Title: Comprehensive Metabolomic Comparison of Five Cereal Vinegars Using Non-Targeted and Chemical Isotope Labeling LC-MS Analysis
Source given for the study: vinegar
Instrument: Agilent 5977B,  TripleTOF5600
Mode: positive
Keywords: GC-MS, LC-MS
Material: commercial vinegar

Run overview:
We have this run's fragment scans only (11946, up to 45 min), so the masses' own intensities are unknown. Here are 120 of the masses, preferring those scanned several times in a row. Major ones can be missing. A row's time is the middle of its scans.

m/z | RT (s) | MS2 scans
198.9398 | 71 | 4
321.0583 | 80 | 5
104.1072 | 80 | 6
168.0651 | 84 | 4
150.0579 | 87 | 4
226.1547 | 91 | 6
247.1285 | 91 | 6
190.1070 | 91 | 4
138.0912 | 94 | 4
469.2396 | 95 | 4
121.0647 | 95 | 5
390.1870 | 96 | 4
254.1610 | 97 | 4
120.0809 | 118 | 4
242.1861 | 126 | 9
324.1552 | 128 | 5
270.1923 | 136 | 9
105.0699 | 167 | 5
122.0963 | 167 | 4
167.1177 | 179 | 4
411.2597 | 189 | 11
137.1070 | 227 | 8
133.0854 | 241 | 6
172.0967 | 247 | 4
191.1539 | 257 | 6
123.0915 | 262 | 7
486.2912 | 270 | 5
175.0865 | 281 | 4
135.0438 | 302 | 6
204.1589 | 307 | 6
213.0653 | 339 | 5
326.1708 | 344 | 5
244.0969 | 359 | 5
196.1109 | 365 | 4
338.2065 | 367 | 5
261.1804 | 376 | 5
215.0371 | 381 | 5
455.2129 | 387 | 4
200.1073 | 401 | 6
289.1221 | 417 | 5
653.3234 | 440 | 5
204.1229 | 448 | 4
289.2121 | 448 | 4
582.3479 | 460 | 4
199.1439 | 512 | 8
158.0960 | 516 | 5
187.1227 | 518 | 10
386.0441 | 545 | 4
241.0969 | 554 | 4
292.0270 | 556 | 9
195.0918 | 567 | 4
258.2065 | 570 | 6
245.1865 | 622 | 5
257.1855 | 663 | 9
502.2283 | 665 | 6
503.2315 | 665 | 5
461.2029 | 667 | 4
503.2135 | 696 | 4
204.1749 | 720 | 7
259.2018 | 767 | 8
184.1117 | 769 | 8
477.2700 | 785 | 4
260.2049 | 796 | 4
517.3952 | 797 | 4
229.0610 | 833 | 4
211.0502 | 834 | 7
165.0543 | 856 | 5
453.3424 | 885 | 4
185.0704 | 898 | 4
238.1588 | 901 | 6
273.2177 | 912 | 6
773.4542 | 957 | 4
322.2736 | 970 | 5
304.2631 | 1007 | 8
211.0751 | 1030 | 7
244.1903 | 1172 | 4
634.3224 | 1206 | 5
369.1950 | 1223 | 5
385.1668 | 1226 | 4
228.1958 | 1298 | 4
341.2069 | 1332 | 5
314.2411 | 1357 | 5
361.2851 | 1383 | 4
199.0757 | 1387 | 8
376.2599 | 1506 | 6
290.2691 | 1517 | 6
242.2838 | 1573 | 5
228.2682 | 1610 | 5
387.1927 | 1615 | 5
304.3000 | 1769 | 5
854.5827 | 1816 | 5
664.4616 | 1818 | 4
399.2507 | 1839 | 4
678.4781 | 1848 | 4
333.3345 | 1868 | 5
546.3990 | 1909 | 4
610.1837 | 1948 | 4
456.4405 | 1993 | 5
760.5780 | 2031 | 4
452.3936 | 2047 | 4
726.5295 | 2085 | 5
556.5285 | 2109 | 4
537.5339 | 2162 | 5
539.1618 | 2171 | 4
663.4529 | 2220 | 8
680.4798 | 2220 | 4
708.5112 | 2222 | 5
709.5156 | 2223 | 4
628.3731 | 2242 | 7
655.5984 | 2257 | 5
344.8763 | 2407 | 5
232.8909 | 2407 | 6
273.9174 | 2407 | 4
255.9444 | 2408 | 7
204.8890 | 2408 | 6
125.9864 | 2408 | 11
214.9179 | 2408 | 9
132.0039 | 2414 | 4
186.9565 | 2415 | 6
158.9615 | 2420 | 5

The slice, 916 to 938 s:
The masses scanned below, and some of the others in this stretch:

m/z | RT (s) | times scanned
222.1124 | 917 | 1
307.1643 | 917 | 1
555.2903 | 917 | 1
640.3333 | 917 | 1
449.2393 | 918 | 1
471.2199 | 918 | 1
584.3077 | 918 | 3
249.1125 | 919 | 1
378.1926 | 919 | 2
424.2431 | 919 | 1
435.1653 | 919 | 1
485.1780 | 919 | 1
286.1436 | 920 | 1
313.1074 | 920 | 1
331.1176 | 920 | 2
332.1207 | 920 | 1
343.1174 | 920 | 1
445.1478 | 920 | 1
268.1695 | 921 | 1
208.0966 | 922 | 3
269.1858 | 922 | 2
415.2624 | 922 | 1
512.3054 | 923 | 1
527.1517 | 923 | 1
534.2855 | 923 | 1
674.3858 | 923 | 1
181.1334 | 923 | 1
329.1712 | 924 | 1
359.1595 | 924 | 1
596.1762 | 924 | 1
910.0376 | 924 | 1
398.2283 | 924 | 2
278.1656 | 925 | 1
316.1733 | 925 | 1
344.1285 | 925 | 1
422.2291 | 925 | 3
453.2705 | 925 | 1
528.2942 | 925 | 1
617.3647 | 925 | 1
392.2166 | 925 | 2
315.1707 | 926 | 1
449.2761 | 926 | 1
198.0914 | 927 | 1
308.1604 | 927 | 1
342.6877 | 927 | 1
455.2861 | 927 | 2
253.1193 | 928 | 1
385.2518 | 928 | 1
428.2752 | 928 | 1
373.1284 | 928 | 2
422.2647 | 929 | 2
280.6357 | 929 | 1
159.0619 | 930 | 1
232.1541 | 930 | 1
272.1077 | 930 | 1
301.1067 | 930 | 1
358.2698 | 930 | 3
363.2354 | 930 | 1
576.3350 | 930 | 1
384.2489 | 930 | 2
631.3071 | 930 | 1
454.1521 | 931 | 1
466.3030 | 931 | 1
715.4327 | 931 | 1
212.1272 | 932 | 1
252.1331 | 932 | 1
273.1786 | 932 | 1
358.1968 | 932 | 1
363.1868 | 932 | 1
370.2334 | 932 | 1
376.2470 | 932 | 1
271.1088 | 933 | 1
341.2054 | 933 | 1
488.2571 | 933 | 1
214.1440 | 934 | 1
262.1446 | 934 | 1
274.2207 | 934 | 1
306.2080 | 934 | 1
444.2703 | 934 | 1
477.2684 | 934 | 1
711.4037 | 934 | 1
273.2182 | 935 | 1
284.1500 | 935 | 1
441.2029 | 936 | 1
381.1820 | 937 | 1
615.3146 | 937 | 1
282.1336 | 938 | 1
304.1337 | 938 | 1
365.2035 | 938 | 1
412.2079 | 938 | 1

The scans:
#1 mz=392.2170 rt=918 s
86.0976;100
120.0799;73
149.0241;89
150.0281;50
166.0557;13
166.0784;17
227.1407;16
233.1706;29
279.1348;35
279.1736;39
Tentative composition C20H30N3O5+. Estimated probability 0.59.
Annotated peaks: 86.0976 C5H12N+; 149.0241 C8H5O3+; 166.0784 C13H10+•; 227.1407 C11H19N2O3+; 279.1348 C14H19N2O4+; 279.1736 C18H21N3+•

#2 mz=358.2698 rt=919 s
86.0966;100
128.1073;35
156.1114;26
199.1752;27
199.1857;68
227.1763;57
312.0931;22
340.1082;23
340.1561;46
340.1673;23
C18H36N3O4+; most likely C18H35N3O4 as [M+H]+. No structure assigned.

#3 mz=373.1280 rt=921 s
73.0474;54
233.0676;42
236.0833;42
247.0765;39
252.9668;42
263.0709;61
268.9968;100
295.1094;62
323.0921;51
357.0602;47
Tentative composition C20H21O7+. Much of the strong signal is not assigned to this ion.

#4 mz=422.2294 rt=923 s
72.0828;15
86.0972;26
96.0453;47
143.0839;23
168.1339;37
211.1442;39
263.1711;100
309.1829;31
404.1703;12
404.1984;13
Small ions: 96.0453 C5H6NO+, 86.0972 C5H12N+. Formula: undetermined. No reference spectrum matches.

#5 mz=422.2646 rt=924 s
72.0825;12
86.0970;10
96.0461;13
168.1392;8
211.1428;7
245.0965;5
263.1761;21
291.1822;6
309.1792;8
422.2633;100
Tentative composition C22H36N3O5+. Estimated probability 0.64.
Annotated peaks: 86.0970 C5H12N+; 168.1392 C10H18NO+; 263.1761 C15H23N2O2+; 291.1822 C17H25NO3+•; 422.2633 C22H36N3O5+ (precursor)

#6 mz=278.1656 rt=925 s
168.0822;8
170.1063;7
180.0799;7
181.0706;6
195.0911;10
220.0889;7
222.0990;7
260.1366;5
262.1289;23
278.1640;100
Formula: undetermined. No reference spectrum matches.

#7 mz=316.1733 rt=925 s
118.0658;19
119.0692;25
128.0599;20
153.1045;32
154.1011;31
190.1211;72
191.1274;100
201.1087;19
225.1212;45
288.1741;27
Small ions: 118.0658 C8H8N+. Ranked ion formulas (unconfirmed): C15H26NO6+ 0.11. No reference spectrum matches.

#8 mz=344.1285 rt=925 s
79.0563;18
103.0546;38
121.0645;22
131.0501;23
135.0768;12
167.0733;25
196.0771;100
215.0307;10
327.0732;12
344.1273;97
C22H18NO3+; most likely C22H17NO3 as [M+H]+. No structure assigned. Estimated probability 0.71.
Annotated peaks: 103.0546 C8H7+; 121.0645 C8H9O+; 131.0501 C9H7O+; 167.0733 C12H9N+•; 196.0771 C13H10NO+; 344.1273 C22H18NO3+ (precursor)

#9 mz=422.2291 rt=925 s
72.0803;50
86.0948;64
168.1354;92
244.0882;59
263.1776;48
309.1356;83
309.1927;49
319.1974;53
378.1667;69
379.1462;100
Small ions: 72.0803 C4H10N+. Formula: undetermined. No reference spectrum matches.

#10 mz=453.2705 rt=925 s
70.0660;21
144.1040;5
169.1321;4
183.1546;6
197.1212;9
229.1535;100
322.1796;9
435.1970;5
Composition C22H37N4O6+; not identified further. This scan alone may not settle the call.

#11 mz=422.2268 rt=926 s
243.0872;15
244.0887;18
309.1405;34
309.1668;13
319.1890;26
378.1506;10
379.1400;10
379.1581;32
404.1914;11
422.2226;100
Formula: undetermined. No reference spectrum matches.

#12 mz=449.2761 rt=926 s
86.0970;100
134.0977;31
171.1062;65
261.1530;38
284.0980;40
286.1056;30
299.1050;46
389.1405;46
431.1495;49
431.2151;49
Small ions: 134.0977 C9H12N+, 86.0970 C5H12N+. Formula: undetermined. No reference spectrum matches.

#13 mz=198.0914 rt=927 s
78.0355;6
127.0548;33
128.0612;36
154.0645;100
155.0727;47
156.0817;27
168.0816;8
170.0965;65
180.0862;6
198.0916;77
C13H12NO+; most likely C13H11NO as [M+H]+. No structure assigned. Estimated probability 0.95. Class: Pyridines and derivatives.
Annotated peaks: 127.0548 C10H7+ (C3H5NO lost); 128.0612 C10H8+•; 154.0645 C11H8N+ (C2H4O lost); 155.0727 C11H9N+•; 156.0817 C11H10N+ (C2H2O lost); 168.0816 C12H10N+ (CH2O lost); 170.0965 C12H12N+ (CO lost); 198.0916 C13H12NO+ (precursor)

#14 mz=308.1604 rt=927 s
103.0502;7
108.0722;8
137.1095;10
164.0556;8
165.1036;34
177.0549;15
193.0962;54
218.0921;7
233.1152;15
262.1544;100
C15H22N3O4+; most likely C15H21N3O4 as [M+H]+. No structure assigned. Estimated probability 0.93. Class: Carboxylic acids and derivatives.
Annotated peaks: 103.0502 C3H7N2O2+; 165.1036 C9H13N2O+; 177.0549 C10H9O3+; 193.0962 C10H13N2O2+; 218.0921 C11H12N3O2+ (C4H10O2 lost); 233.1152 C12H15N3O2+•; 262.1544 C14H20N3O2+ (CH2O2 lost)

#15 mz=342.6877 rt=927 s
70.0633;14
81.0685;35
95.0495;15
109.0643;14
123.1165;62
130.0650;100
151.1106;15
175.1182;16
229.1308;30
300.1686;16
Small ions: 130.0650 C9H8N+, 123.1165 C9H15+. Formula: undetermined. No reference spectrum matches.

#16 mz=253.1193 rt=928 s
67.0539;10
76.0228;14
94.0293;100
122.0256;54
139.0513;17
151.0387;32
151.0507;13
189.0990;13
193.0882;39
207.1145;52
C12H17N2O4+; most likely C12H16N2O4 as [M+H]+. No structure assigned. Estimated probability 0.96. Class: Carboxylic acids and derivatives.
Annotated peaks: 67.0539 C5H7+; 94.0293 C5H4NO+; 139.0513 C6H7N2O2+; 151.0387 C8H7O3+; 151.0507 C7H7N2O2+; 207.1145 C11H15N2O2+ (CH2O2 lost)

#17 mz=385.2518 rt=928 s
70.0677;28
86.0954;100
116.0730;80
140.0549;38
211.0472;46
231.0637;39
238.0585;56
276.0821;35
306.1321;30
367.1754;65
Tentative composition C20H37N2O3S+.

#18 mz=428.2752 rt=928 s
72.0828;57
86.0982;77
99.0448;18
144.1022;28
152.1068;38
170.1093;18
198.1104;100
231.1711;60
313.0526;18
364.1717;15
Small ions: 99.0448 C5H7O2+. Formula: undetermined. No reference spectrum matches.

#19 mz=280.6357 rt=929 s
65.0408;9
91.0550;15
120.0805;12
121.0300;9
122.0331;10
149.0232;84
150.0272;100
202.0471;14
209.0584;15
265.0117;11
Formula: undetermined. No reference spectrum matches.

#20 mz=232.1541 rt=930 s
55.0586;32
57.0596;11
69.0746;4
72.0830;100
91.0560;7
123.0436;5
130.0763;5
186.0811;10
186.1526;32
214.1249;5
Tentative composition C11H22NO4+. Another ion of the same compound would help confirm this. Much of the strong signal is not assigned to this ion.

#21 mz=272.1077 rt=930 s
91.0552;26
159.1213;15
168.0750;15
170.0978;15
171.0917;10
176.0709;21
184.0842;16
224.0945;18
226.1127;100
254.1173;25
Small ions: 170.0978 C12H12N+, 91.0552 C7H7+. Formula: undetermined. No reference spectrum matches.

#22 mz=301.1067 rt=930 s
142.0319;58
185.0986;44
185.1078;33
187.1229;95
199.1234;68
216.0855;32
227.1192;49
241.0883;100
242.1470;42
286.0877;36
Formula: undetermined. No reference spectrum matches.

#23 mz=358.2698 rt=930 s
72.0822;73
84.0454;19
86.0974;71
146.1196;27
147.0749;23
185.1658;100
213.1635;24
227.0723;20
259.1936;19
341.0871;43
Tentative composition C18H36N3O4+. Estimated probability 0.54.
Annotated peaks: 84.0454 C4H6NO+; 86.0974 C5H12N+; 185.1658 C10H21N2O+; 213.1635 C16H21+; 259.1936 C17H25NO+•

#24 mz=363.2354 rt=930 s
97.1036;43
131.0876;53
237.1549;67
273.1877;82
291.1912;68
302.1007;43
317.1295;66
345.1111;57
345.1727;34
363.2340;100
Formula: undetermined. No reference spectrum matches.

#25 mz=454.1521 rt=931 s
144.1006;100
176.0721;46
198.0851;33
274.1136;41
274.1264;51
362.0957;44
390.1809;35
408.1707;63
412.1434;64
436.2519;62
Mass differences fit C2H2O to 412.1434. Formula: undetermined. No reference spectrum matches.

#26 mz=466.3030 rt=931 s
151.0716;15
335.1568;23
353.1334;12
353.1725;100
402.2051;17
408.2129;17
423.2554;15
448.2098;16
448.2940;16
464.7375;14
Mass differences fit H2O to 448.2940. Formula: undetermined. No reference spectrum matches.

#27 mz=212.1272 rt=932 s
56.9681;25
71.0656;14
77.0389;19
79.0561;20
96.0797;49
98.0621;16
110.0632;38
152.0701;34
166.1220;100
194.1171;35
C11H18NO3+; most likely C11H17NO3 as [M+H]+. No structure assigned. Estimated probability 0.81.
Annotated peaks: 77.0389 C6H5+; 152.0701 C8H10NO2+ (C3H8O lost); 166.1220 C10H16NO+ (CH2O2 lost); 194.1171 C11H16NO2+ (H2O lost)

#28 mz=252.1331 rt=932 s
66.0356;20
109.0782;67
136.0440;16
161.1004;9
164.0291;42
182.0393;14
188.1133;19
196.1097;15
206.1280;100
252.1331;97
Mass differences fit CH2O2 to 206.1280. Formula: undetermined. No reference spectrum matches.

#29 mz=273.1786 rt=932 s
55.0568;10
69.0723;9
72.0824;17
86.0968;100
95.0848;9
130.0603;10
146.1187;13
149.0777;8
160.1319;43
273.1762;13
Small ions: 146.1187 C7H16NO2+, 86.0968 C5H12N+. Formula: undetermined. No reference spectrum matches.

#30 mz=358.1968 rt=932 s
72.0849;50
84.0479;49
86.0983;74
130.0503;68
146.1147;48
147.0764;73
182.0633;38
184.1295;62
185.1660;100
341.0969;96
C16H28N3O6+; most likely C16H27N3O6 as [M+H]+. No structure assigned.

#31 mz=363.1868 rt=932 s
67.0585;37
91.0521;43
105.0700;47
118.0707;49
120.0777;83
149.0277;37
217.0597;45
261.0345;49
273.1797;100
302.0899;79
Small ions: 105.0700 C8H9+. Formula: undetermined. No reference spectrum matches.

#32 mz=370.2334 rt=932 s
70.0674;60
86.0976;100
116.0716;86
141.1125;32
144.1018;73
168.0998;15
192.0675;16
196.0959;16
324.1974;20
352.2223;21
Small ions: 116.0716 C5H10NO2+, 86.0976 C5H12N+. Ranked ion formulas (unconfirmed): C18H32N3O5+ 0.47. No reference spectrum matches.

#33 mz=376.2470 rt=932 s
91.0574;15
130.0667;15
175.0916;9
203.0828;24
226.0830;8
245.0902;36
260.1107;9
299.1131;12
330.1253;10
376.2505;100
Formula: undetermined. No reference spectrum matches.

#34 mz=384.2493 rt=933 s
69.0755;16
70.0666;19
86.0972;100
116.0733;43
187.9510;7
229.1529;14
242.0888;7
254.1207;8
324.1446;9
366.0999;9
Tentative composition C19H34N3O5+. Another ion of the same compound would help confirm this. Estimated probability 0.80.
Annotated peaks: 86.0972 C5H12N+

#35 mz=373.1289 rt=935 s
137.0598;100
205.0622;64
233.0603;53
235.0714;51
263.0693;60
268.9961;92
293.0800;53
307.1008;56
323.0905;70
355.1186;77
Mass differences fit H2O to 355.1186. Formula: undetermined. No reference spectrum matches.

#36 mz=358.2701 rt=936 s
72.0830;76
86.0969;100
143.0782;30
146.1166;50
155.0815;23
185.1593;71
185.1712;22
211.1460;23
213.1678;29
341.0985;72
C18H36N3O4+; most likely C18H35N3O4 as [M+H]+. No structure assigned.

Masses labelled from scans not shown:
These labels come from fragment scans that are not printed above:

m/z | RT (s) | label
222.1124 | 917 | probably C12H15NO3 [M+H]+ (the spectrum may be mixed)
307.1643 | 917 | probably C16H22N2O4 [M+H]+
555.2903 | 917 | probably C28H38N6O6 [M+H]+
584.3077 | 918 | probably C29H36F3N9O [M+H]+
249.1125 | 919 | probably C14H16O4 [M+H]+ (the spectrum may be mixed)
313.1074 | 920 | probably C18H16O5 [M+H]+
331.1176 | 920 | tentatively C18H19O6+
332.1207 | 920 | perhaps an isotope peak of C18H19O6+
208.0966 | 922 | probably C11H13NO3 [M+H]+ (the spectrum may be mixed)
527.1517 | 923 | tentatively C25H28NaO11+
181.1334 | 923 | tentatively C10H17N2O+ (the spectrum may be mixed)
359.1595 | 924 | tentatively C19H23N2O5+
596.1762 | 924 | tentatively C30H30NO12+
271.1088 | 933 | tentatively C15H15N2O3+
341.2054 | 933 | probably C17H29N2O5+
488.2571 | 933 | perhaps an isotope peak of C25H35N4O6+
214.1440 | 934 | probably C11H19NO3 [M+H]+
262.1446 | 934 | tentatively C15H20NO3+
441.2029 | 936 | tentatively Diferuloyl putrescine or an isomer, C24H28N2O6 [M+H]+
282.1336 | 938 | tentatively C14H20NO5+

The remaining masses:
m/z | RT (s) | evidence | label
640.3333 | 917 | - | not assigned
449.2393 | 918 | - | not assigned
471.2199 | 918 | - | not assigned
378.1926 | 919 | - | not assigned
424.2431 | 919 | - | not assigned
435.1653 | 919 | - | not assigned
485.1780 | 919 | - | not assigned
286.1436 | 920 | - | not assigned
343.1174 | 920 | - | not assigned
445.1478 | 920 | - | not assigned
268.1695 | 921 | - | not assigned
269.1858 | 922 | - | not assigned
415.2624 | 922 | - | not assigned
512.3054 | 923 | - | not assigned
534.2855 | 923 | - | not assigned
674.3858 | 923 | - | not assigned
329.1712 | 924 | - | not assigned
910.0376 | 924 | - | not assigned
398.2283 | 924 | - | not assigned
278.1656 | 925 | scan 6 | not assigned
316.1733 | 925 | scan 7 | not assigned
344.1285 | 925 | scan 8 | probably C22H17NO3 [M+H]+
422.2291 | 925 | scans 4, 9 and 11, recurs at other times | not assigned (perhaps background, or a peak's tail)
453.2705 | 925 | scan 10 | probably C22H37N4O6+
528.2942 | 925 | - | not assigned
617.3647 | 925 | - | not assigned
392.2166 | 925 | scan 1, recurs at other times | tentatively C20H30N3O5+ (perhaps background, or a peak's tail)
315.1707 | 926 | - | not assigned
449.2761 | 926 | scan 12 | not assigned
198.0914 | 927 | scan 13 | probably C13H11NO [M+H]+
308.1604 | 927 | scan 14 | probably C15H21N3O4 [M+H]+
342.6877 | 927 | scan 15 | not assigned
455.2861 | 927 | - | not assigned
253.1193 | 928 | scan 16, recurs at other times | probably C12H16N2O4 [M+H]+ (perhaps background, or a peak's tail)
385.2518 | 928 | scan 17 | tentatively C20H37N2O3S+
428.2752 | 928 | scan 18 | not assigned
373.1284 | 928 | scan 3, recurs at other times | tentatively C20H21O7+ (the spectrum may be mixed) (perhaps background, or a peak's tail)
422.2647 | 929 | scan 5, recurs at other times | tentatively C22H36N3O5+ (perhaps background, or a peak's tail)
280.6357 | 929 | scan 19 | not assigned
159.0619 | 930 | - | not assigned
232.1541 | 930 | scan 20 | tentatively C11H22NO4+ (the spectrum may be mixed)
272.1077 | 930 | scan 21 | not assigned
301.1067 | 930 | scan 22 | not assigned
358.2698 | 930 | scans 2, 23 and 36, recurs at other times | probably C18H35N3O4 [M+H]+ (perhaps background, or a peak's tail)
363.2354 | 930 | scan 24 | not assigned
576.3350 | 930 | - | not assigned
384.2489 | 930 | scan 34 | tentatively C19H34N3O5+
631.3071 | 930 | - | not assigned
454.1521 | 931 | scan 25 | not assigned
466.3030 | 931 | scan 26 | not assigned
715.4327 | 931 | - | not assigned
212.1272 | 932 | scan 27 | probably C11H17NO3 [M+H]+
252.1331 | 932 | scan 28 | not assigned
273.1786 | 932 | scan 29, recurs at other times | not assigned (perhaps background, or a peak's tail)
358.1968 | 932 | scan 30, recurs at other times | probably C16H27N3O6 [M+H]+ (perhaps background, or a peak's tail)
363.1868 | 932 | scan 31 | not assigned
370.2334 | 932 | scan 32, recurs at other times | not assigned (perhaps background, or a peak's tail)
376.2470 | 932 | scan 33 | not assigned
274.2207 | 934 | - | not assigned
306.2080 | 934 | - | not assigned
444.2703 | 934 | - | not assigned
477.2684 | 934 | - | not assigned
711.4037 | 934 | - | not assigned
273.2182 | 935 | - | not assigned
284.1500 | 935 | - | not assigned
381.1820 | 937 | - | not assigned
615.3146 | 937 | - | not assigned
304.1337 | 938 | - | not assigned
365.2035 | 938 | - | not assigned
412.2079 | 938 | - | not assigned